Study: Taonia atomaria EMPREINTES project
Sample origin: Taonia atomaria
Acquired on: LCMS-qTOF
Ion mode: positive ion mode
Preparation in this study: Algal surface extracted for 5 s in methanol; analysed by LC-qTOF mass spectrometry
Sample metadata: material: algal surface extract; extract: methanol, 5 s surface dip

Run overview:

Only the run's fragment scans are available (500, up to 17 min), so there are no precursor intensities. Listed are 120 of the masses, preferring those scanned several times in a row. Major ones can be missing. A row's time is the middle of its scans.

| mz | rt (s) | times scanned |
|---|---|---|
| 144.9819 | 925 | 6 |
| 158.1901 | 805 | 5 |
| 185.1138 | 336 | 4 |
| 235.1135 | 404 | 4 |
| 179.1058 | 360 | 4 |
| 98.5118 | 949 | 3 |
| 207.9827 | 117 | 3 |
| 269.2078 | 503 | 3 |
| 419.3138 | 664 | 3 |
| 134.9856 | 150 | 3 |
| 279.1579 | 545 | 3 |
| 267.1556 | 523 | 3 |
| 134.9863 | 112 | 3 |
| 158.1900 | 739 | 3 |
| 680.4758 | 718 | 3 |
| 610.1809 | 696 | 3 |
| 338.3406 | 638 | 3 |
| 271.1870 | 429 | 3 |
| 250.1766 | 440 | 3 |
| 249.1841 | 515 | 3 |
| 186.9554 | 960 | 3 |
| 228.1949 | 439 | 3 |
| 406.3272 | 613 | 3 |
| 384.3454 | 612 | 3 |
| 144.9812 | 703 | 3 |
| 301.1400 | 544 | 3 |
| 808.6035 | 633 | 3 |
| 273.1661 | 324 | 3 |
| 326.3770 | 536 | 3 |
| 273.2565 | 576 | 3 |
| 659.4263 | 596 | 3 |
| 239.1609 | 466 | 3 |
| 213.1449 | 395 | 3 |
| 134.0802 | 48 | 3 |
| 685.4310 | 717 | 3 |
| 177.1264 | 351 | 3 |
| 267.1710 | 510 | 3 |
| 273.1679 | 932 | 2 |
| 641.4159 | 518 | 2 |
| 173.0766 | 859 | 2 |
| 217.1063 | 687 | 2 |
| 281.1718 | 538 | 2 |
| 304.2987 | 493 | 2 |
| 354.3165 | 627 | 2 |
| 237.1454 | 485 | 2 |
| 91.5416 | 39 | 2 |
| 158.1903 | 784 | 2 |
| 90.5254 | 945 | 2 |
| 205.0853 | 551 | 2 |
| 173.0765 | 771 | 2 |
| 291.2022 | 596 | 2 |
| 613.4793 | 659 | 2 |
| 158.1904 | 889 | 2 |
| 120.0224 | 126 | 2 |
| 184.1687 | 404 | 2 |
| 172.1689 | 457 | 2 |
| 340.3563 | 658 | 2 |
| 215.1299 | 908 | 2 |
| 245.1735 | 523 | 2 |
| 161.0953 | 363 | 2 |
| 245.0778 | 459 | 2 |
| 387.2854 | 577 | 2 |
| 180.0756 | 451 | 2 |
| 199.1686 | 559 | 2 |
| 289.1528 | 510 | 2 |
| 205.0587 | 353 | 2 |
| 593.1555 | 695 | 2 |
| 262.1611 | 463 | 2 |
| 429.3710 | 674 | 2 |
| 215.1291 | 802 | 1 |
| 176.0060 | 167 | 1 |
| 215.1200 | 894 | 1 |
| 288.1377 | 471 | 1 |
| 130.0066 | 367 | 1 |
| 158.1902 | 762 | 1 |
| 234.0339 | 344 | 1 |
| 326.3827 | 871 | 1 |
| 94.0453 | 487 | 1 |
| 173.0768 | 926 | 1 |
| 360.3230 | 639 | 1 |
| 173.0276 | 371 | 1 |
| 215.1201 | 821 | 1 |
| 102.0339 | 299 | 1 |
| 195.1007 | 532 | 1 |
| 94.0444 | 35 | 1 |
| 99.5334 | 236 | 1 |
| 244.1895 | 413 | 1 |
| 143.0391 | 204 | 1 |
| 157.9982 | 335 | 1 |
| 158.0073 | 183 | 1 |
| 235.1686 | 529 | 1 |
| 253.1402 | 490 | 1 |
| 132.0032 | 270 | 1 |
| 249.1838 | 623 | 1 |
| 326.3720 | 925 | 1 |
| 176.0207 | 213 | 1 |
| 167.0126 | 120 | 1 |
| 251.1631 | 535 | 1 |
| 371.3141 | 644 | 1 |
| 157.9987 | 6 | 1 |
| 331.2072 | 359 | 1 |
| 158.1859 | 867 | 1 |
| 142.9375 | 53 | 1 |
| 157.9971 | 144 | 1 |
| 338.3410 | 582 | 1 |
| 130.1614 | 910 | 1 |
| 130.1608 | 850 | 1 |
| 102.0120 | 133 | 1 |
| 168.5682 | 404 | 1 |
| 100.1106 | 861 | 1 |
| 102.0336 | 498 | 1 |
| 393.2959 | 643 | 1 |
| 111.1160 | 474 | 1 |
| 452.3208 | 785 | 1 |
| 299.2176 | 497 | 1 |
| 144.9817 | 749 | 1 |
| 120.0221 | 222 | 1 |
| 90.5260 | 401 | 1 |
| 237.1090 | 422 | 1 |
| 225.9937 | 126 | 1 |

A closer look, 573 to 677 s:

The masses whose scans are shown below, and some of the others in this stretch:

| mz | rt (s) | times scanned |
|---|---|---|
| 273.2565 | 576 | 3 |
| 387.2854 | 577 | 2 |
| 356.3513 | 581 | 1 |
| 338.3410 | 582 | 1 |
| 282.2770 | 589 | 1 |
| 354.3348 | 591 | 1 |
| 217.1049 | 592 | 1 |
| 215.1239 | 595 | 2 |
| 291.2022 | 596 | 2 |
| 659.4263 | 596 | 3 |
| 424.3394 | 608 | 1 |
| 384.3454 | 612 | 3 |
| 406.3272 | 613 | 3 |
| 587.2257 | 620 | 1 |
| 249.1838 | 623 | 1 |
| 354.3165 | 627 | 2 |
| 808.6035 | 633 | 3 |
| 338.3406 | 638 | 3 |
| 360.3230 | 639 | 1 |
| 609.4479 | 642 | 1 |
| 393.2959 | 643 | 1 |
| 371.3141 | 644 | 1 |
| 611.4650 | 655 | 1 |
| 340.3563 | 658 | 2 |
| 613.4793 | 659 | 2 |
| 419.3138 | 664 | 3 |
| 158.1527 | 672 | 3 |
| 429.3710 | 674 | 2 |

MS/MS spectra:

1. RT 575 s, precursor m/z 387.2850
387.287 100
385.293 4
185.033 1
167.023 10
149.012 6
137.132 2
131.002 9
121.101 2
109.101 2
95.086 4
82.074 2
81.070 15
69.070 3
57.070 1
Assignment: Small ions: 137.132 C10H17+, 121.101 C9H13+, 95.086 C7H11+, 81.070 C6H9+, 69.070 C5H9+.

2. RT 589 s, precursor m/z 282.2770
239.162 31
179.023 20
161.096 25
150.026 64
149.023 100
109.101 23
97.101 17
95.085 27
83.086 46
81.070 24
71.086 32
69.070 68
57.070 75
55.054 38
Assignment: Peaks explained: 83.086 C6H11+, 69.070 C5H9+, 57.070 C4H9+. The ion is C18H36NO+.

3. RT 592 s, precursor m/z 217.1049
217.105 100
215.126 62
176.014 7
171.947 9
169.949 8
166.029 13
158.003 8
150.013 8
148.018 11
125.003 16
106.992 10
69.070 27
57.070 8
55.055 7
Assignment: Small ions: 57.070 C4H9+, 55.055 C4H7+.

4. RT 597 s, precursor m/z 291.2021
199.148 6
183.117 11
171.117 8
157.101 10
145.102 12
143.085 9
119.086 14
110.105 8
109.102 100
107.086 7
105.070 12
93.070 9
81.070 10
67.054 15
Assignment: Small ions: 81.070 C6H9+, 67.054 C5H7+.

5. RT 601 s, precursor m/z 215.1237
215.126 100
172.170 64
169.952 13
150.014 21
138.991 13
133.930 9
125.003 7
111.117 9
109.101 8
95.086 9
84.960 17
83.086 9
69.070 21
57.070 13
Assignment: Small ions: 57.070 C4H9+.

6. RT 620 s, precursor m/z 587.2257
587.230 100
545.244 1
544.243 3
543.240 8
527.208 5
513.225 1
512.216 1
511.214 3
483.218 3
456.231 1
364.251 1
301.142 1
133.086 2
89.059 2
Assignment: Mass differences fit CO2 to 543.240, C2H4O2 to 527.208. Small ions: 89.059 C4H9O2+. Often a marker: 89.059 (polyethylene glycol unit); isomers are possible.

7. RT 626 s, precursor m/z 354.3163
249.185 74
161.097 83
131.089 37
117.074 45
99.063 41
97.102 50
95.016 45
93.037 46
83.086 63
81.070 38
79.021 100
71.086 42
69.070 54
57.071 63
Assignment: Small ions: 97.102 C7H13+, 83.086 C6H11+, 71.086 C5H11+, 69.070 C5H9+, 57.071 C4H9+.

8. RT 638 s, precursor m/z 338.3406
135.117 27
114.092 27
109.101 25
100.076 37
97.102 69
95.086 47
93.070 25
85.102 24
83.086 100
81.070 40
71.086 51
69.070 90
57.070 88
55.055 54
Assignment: Fragment formulas: 83.086 C6H11+, 69.070 C5H9+. C22H44NO+; most likely C22H43NO as [M+H]+. No structure assigned.

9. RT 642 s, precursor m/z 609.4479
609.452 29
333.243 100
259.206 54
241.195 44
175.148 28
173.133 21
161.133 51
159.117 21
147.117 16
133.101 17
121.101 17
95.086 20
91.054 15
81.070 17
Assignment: Assigned product ions: 333.243 C21H33O3+, 259.206 C18H27O+. Best ion formula, uncertain: C39H61O5+.

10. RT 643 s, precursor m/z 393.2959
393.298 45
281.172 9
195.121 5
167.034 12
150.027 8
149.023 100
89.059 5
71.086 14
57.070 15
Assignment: Fragments: 281.172 C14H26NaO4+, 71.086 C5H11+, 57.070 C4H9+. C22H42NaO4+; most likely C22H42O4 as [M+Na]+. No structure assigned.

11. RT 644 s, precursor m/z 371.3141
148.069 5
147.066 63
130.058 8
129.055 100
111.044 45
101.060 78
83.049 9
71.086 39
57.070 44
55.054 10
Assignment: Elutes with scan 10, and the two masses fit one molecule, C22H42O4, as [M+Na]+ there and [M+H]+ here. Level 2: Di(2-ethylhexyl) adipate | C22H42O4 | [M+H]+ | CCCCC(CC)COC(=O)CCCCC(=O)OCC(CC)CCCC

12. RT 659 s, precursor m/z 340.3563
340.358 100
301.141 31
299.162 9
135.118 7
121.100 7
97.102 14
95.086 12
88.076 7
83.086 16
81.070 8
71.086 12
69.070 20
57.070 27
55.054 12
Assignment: C22H46NO+; most likely C22H45NO as [M+H]+. No structure assigned. This scan alone may not settle the call.

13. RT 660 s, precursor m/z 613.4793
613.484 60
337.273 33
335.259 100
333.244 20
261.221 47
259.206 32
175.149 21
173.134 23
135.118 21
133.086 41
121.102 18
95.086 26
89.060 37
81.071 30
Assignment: Assigned ions: 337.273 C21H37O3+, 335.259 C21H35O3+, 261.221 C18H29O+, 259.206 C18H27O+, 95.086 C7H11+, 81.071 C6H9+. C39H65O5+; most likely C39H64O5 as [M+H]+. No structure assigned.

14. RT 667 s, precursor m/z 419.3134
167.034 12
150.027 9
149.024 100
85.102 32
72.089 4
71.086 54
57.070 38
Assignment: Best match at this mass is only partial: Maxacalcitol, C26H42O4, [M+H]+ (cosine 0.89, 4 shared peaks). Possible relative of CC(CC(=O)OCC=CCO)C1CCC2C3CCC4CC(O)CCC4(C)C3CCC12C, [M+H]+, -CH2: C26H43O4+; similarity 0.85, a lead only. Tentative formulas, best first: C26H43O4+ 0.73. Assuming C26H43O4+: fragments: 167.034 C8H7O4+, 149.024 C8H5O3+, 85.102 C6H13+, 71.086 C5H11+, 57.070 C4H9+.

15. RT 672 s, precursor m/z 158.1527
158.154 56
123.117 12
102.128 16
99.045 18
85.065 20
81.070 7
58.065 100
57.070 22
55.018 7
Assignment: Tentatively 2,2,6,6-Tetramethyl-4-piperidinol, CC1(C)CC(O)CC(C)(C)N1 (C9H19NO, [M+H]+). This scan alone may not settle the call.
Possible structures for C9H19NO [M+H]+ (probability):
  2,2,6,6-Tetramethyl-4-piperidinol, CC1(C)CC(O)CC(C)(C)N1: 0.51
  not listed: 0.49

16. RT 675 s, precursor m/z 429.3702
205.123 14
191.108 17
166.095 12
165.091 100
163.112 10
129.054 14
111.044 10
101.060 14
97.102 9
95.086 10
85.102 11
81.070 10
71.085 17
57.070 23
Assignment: Assigned product ions: 165.091 C10H13O2+, 57.070 C4H9+. Best ion formula, uncertain: C29H49O2+.

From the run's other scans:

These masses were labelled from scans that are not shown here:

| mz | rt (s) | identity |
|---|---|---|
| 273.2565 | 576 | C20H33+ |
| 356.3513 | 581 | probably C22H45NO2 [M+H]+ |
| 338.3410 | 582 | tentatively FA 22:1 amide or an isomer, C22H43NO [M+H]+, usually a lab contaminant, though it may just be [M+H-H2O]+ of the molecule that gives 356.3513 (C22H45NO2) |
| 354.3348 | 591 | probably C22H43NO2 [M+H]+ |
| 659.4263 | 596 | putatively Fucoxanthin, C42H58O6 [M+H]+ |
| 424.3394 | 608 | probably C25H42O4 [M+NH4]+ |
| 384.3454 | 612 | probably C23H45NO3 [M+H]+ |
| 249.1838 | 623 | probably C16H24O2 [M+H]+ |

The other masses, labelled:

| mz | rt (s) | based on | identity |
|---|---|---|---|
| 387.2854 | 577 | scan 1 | unknown |
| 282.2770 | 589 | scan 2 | C18H36NO+ |
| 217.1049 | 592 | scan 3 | unknown |
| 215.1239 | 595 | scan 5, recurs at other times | unknown (perhaps background, or a peak's tail) |
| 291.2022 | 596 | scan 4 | unknown |
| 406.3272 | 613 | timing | probably [M+Na]+ of the molecule that gives 384.3454 (C23H45NO3) |
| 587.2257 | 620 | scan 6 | unknown |
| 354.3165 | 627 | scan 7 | unknown |
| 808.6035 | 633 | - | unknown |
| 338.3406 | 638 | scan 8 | probably C22H43NO [M+H]+ |
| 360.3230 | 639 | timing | probably [M+Na]+ of the molecule that gives 338.3406 (C22H43NO) |
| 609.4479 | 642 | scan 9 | tentatively C39H61O5+ |
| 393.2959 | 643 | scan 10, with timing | probably [M+Na]+ of the molecule that gives 371.3141 (putatively Di(2-ethylhexyl) adipate), usually a lab contaminant |
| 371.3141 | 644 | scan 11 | putatively Di(2-ethylhexyl) adipate, C22H42O4 [M+H]+, usually a lab contaminant |
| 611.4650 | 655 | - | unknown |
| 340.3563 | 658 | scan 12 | probably C22H45NO [M+H]+ |
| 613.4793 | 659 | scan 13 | probably C39H64O5 [M+H]+ |
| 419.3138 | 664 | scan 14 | unknown |
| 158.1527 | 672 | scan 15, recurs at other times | tentatively 2,2,6,6-Tetramethyl-4-piperidinol, C9H19NO [M+H]+, usually a lab contaminant (perhaps background, or a peak's tail) |
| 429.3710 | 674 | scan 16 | tentatively C29H49O2+ |

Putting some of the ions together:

- At 612 s, 2 masses probably come from one molecule, C23H45NO3: 384.3454 [M+H]+ and 406.3272 [M+Na]+.
- At 638 s, 2 masses probably come from one molecule, C22H43NO: 338.3406 [M+H]+ and 360.3230 [M+Na]+.
- At 644 s, 2 masses probably come from one molecule, putatively Di(2-ethylhexyl) adipate (C22H42O4), usually a lab contaminant: 371.3141 [M+H]+ and 393.2959 [M+Na]+.